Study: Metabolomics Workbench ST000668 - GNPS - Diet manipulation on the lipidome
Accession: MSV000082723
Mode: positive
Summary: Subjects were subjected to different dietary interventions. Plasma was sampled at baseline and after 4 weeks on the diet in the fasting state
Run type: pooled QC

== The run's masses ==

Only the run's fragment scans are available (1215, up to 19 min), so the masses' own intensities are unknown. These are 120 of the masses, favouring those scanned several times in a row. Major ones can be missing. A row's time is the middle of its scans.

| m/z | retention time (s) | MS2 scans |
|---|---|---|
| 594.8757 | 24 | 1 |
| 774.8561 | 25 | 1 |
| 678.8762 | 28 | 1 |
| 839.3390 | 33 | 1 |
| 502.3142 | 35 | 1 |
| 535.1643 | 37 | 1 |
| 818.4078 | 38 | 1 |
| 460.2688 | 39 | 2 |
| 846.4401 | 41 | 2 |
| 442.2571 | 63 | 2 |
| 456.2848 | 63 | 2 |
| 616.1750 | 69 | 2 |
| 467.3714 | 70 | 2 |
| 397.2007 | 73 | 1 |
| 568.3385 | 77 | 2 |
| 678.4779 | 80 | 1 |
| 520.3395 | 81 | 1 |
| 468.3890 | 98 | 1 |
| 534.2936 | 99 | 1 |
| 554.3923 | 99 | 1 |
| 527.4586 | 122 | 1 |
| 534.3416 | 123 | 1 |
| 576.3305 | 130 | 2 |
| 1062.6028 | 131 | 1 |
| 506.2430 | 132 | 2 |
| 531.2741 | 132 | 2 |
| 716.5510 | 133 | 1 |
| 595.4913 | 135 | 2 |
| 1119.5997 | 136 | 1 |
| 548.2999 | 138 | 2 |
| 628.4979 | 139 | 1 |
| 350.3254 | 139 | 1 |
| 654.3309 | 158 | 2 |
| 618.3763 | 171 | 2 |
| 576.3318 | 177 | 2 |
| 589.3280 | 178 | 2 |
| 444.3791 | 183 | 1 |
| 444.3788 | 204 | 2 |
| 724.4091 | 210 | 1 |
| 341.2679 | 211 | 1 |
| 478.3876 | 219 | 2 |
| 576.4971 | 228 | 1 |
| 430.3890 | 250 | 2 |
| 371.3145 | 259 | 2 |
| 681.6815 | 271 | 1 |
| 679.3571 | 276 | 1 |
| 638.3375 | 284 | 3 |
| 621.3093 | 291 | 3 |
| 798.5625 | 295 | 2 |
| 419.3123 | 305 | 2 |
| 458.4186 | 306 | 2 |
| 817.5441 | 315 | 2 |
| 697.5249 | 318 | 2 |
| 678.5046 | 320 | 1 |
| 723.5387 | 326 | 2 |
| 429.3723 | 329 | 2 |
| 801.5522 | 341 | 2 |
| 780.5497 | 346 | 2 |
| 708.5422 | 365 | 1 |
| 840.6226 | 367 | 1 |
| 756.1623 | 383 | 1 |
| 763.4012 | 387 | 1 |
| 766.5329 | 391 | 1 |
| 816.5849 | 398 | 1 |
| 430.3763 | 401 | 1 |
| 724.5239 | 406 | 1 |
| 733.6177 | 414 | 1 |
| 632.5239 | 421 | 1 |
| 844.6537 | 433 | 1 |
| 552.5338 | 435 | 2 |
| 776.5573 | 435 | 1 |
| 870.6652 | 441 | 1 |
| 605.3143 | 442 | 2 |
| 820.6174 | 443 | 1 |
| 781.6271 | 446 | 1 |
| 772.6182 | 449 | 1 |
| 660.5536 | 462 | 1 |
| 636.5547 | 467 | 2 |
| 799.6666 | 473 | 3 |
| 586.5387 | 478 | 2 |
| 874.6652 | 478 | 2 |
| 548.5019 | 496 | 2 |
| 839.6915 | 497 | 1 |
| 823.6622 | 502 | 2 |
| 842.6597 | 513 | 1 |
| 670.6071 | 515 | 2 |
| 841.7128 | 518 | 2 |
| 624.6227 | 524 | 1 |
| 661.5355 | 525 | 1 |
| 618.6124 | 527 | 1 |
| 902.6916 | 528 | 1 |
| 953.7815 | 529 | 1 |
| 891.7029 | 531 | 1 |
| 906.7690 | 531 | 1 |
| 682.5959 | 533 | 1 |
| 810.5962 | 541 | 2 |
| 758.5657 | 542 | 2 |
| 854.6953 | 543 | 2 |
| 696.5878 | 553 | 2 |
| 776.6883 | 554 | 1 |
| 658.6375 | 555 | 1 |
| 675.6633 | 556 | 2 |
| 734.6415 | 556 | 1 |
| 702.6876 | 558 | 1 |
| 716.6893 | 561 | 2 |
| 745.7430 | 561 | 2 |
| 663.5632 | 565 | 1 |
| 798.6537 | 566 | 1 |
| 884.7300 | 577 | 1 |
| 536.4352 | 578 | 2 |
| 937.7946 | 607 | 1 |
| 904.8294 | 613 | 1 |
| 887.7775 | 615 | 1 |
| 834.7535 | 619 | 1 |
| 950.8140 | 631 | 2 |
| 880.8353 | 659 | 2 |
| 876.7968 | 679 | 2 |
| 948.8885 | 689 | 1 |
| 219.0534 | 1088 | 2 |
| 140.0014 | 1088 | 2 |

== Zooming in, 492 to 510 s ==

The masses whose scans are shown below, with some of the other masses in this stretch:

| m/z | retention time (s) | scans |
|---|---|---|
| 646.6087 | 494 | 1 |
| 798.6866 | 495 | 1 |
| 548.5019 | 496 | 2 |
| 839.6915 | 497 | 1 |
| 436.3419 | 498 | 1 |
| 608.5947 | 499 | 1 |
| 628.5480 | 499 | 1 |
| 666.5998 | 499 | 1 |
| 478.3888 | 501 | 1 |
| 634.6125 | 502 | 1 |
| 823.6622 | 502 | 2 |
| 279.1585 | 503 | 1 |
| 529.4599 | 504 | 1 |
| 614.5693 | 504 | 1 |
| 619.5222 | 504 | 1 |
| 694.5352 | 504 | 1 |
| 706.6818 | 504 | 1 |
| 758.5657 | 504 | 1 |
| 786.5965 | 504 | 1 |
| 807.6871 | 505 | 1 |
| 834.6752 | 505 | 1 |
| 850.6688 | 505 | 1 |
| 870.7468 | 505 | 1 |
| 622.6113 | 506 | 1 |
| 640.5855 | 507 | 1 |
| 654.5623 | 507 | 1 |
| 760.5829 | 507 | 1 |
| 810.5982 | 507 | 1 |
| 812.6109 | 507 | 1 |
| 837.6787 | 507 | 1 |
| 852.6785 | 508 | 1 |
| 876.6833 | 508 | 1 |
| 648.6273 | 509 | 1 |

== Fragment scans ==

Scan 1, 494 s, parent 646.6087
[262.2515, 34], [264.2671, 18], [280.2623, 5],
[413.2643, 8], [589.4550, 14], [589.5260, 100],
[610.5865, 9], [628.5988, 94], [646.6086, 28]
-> Composition C42H80NO3+; not identified further.
Peak assignments:
262.2515: C18H32N+
264.2671: C18H34N+
280.2623: C18H34NO+
610.5865: C42H76NO+ (loss of 2 H2O)
628.5988: C42H78NO2+ (loss of H2O)
646.6086: precursor

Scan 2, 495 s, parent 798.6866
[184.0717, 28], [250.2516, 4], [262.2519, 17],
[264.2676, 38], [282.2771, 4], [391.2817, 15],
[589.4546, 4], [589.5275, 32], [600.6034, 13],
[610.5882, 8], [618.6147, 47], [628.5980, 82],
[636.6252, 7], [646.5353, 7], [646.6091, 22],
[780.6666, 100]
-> Probably HexCer 41:1;O2, C47H91NO8, as [M+H]+. This scan alone may not settle the call.
Peak assignments:
250.2516: C17H32N+
262.2519: C18H32N+
264.2676: C18H34N+
282.2771: C18H36NO+
391.2817: C24H39O4+
600.6034: C41H78NO+
618.6147: C41H80NO2+
636.6252: C41H82NO3+
646.6091: C42H80NO3+
780.6666: C47H90NO7+ (loss of H2O)

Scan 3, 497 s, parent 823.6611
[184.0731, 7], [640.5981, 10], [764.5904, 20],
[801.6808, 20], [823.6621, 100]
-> Likely formula C46H93N2O6P ([M+Na]+, ion C46H93N2NaO6P+).
Peak assignments:
764.5904: C43H84NNaO6P+ (loss of C3H9N)
823.6621: precursor

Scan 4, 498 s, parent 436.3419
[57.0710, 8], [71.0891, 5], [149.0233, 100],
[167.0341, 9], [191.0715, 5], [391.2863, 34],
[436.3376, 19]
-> Precursor loses C2H7N to 391.2863. By mass alone: 57.0710 C4H9+. No confident formula. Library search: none.

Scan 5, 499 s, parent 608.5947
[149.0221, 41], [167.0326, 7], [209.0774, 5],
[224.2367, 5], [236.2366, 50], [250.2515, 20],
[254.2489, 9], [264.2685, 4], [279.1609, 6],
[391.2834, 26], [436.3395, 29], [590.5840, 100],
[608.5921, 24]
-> Tentatively the lipid Cer 39:1;O2 (C39H77NO3, [M+H]+). This scan alone may not settle the call.
Peak assignments:
224.2367: C15H30N+
236.2366: C16H30N+
250.2515: C17H32N+
254.2489: C16H32NO+
264.2685: C18H34N+
590.5840: C39H76NO2+ (loss of H2O)
608.5921: precursor

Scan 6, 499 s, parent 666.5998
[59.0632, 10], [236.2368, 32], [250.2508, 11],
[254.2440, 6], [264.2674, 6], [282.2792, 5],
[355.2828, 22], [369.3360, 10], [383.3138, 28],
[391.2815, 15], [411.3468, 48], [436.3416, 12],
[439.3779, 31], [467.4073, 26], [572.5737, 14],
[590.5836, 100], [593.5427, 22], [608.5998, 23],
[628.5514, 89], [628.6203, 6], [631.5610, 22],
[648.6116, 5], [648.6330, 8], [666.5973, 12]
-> Best ion formula, uncertain: C41H80NO5+.
Peak assignments:
236.2368: C16H30N+
250.2508: C17H32N+
264.2674: C18H34N+
282.2792: C18H36NO+
355.2828: C21H39O4+
369.3360: C23H45O3+
383.3138: C23H43O4+
411.3468: C25H47O4+
439.3779: C27H51O4+
467.4073: C29H55O4+
572.5737: C39H74NO+ (loss of C2H6O4)
590.5836: C39H76NO2+ (loss of C2H4O3)
608.5998: C39H78NO3+ (loss of C2H2O2)
631.5610: C41H75O4+ (loss of H2O + NH3)
666.5973: precursor

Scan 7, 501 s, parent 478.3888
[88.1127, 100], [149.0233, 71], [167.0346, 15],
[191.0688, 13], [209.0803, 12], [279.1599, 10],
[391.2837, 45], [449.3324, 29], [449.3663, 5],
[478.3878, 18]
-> Best ion formula, uncertain: C29H52NO4+.
Peak assignments:
88.1127: C5H14N+
149.0233: C8H5O3+
167.0346: C8H7O4+
191.0688: C11H11O3+
209.0803: C11H13O4+
279.1599: C16H23O4+
391.2837: C24H39O4+ (loss of C5H13N)
449.3663: C28H49O4+ (loss of CH3N)
478.3878: precursor

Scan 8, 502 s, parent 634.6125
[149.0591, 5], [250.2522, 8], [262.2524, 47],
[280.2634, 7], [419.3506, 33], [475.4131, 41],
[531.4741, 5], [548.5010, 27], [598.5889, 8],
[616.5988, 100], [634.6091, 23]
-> Composition C41H80NO3+; not identified further.
Peak assignments:
149.0591: C9H9O2+
250.2522: C17H32N+
262.2524: C18H32N+
280.2634: C18H34NO+
548.5010: C35H66NO3+ (loss of C6H14)
598.5889: C41H76NO+ (loss of 2 H2O)
616.5988: C41H78NO2+ (loss of H2O)
634.6091: precursor

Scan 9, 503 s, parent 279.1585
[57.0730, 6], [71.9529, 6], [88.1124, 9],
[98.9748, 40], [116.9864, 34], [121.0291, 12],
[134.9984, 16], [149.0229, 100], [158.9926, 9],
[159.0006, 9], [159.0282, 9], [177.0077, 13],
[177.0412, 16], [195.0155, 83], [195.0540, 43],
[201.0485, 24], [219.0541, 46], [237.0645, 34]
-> Likely formula C16H22O4 ([M+H]+, ion C16H23O4+). Much of the strong signal is not assigned to this ion.

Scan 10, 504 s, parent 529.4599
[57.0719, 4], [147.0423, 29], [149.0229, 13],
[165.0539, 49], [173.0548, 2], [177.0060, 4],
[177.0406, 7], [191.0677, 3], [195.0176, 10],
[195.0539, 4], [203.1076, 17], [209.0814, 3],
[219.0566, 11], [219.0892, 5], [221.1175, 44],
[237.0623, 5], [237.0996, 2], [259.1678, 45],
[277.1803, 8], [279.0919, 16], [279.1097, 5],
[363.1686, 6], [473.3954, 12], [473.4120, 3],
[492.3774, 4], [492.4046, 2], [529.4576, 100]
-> [M+H]+ of C35H60O3; a weak lead is CCCCCCCCCCCCCCCCCCOC(=O)C=Cc1cc(C(C)(C)C)c(O)c(C(C)(C)C)c1 or something close to it. This scan alone may not settle the call.
Peak assignments:
149.0229: C8H5O3+
165.0539: C9H9O3+
203.1076: C13H15O2+
221.1175: C13H17O3+
259.1678: C17H23O2+
277.1803: C17H25O3+
473.3954: C31H53O3+ (loss of C4H8)
529.4576: precursor

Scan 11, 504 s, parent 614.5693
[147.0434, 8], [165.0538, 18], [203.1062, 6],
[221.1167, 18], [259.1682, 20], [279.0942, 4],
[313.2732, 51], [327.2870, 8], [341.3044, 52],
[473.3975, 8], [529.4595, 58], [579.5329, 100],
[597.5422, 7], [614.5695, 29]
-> DG 16:0_18:0, C37H72O5, [M+NH4]+; diacylglycerol by its class-specific fragments.
Peak assignments:
313.2732: C19H37O3+
327.2870: C20H39O3+
341.3044: C21H41O3+
579.5329: C37H71O4+ (loss of H2O + NH3)
597.5422: C37H73O5+ (loss of NH3)
614.5695: precursor

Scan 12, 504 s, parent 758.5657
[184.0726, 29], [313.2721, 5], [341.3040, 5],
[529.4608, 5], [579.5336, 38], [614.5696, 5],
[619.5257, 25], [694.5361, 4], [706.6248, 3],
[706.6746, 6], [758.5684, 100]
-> [M+H]+ of PC 34:2, C42H80NO8P (rule-based lipid annotation).
Peak assignments:
184.0726: C5H15NO4P+
313.2721: C19H37O3+
341.3040: C21H41O3+
529.4608: C35H61O3+
579.5336: C37H71O4+
614.5696: C37H76NO5+
694.5361: C37H77NO8P+ (loss of C5H4)
758.5684: precursor

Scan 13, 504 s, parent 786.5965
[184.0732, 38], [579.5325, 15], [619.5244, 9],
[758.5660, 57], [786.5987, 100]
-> Level 3: PC 36:2 | C44H84NO8P | [M+H]+.
Peak assignments:
184.0732: C5H15NO4P+
579.5325: C37H71O4+
758.5660: C42H81NO8P+ (loss of C2H4)
786.5987: precursor

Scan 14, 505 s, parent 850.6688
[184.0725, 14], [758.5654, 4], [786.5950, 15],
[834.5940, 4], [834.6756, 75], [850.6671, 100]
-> Best ion formula, uncertain: C50H93NO7P+.

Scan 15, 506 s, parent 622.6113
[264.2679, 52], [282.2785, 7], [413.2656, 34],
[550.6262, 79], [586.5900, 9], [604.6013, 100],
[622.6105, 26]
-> The fragments point to ceramide: Cer 18:1;O2/22:0, C40H79NO3, [M+H]+. Double-bond positions are not determined.
Peak assignments:
264.2679: C18H34N+
282.2785: C18H36NO+
550.6262: C38H80N+ (loss of C2O3)
586.5900: C40H76NO+ (loss of 2 H2O)
604.6013: C40H78NO2+ (loss of H2O)
622.6105: precursor

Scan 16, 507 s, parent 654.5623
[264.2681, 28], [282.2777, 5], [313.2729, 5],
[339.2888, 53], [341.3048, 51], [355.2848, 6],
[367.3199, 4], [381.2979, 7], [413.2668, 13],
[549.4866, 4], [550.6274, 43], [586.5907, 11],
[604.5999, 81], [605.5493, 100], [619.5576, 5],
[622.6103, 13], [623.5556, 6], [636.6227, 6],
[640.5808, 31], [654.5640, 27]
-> Best ion formula, uncertain: C39H76NO6+.

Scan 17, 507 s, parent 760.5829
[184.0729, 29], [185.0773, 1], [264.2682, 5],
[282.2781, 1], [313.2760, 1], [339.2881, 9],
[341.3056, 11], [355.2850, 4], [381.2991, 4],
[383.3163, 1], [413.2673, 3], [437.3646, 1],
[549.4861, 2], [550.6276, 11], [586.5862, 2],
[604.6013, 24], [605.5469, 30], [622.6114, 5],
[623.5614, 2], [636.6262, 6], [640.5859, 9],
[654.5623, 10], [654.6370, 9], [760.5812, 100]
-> [M+H]+ of PC 34:1, C42H82NO8P (rule-based lipid annotation). Only the total of carbons and double bonds is known.
Peak assignments:
184.0729: C5H15NO4P+
264.2682: C18H34N+
282.2781: C18H36NO+
339.2881: C21H39O3+
341.3056: C21H41O3+
355.2850: C21H39O4+
381.2991: C23H41O4+
383.3163: C23H43O4+
437.3646: C27H49O4+
549.4861: C35H65O4+
550.6276: C38H80N+
604.6013: C40H78NO2+
622.6114: C40H80NO3+
623.5614: C39H75O5+
640.5859: C39H78NO5+
760.5812: precursor

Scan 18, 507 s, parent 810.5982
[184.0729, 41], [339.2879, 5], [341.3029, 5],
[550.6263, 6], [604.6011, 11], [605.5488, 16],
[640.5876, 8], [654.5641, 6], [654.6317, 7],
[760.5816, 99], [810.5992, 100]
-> Likely formula C46H84NO8P ([M+H]+, ion C46H85NO8P+).
Peak assignments:
184.0729: C5H15NO4P+
339.2879: C21H39O3+
341.3029: C21H41O3+
550.6263: C38H80N+
604.6011: C40H78NO2+
605.5488: C39H73O4+
640.5876: C39H78NO5+
760.5816: C42H83NO8P+ (loss of C4H2)
810.5992: precursor

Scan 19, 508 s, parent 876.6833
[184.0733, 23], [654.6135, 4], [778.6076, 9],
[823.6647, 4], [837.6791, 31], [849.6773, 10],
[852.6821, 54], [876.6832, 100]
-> Best ion formula, uncertain: C52H95NO7P+. This scan alone may not settle the call.
Peak assignments:
184.0733: C5H15NO4P+
778.6076: C46H85NO6P+ (loss of C6H10O)
837.6791: C50H94O7P+ (loss of C2HN)
849.6773: C51H94O7P+ (loss of HCN)
876.6832: precursor

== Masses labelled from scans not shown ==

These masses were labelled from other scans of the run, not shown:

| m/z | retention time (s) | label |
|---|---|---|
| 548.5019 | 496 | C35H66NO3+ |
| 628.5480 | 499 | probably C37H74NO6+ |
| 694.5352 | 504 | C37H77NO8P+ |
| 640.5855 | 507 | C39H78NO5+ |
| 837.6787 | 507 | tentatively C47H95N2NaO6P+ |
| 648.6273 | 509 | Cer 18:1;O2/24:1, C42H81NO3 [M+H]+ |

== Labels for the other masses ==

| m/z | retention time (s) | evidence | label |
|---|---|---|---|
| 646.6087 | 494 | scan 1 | C42H80NO3+ |
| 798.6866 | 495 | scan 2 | likely HexCer 41:1;O2, C47H91NO8 [M+H]+ |
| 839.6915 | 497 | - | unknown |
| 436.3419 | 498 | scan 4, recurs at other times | unknown (perhaps background, or a peak's tail) |
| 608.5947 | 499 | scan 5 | tentatively Cer 39:1;O2, C39H77NO3 [M+H]+ |
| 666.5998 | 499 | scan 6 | tentatively C41H80NO5+ |
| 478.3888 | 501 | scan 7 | tentatively C29H52NO4+ |
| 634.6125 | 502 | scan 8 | C41H80NO3+ |
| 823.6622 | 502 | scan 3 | probably C46H93N2O6P [M+Na]+ |
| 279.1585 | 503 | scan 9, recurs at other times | probably C16H22O4 [M+H]+ (the spectrum may be mixed) (perhaps background, or a peak's tail) |
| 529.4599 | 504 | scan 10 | tentatively CCCCCCCCCCCCCCCCCCOC(=O)C=Cc1cc(C(C)(C)C)c(O)c(C(C)(C)C)c1 or an isomer, C35H60O3 [M+H]+, usually a lab contaminant |
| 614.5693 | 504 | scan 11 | DG 16:0_18:0, C37H72O5 [M+NH4]+ |
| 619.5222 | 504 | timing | probably [M+Na]+ of the molecule that gives 614.5693 (DG 16:0_18:0) |
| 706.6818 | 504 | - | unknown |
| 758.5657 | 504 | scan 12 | PC 34:2, C42H80NO8P [M+H]+ |
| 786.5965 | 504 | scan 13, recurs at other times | PC 36:2, C44H84NO8P [M+H]+ (perhaps background, or a peak's tail) |
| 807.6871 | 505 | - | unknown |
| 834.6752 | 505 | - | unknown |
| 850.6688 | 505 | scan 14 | tentatively C50H93NO7P+ |
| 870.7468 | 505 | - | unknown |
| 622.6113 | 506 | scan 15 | Cer 18:1;O2/22:0, C40H79NO3 [M+H]+ |
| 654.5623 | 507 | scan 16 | tentatively C39H76NO6+ |
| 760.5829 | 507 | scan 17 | PC 34:1, C42H82NO8P [M+H]+ |
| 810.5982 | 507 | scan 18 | probably C46H84NO8P [M+H]+ |
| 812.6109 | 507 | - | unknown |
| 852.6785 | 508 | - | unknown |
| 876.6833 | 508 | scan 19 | tentatively C52H95NO7P+ |

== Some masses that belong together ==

- At 504 s, 2 masses probably come from one molecule, DG 16:0_18:0 (C37H72O5): 614.5693 [M+NH4]+ and 619.5222 [M+Na]+.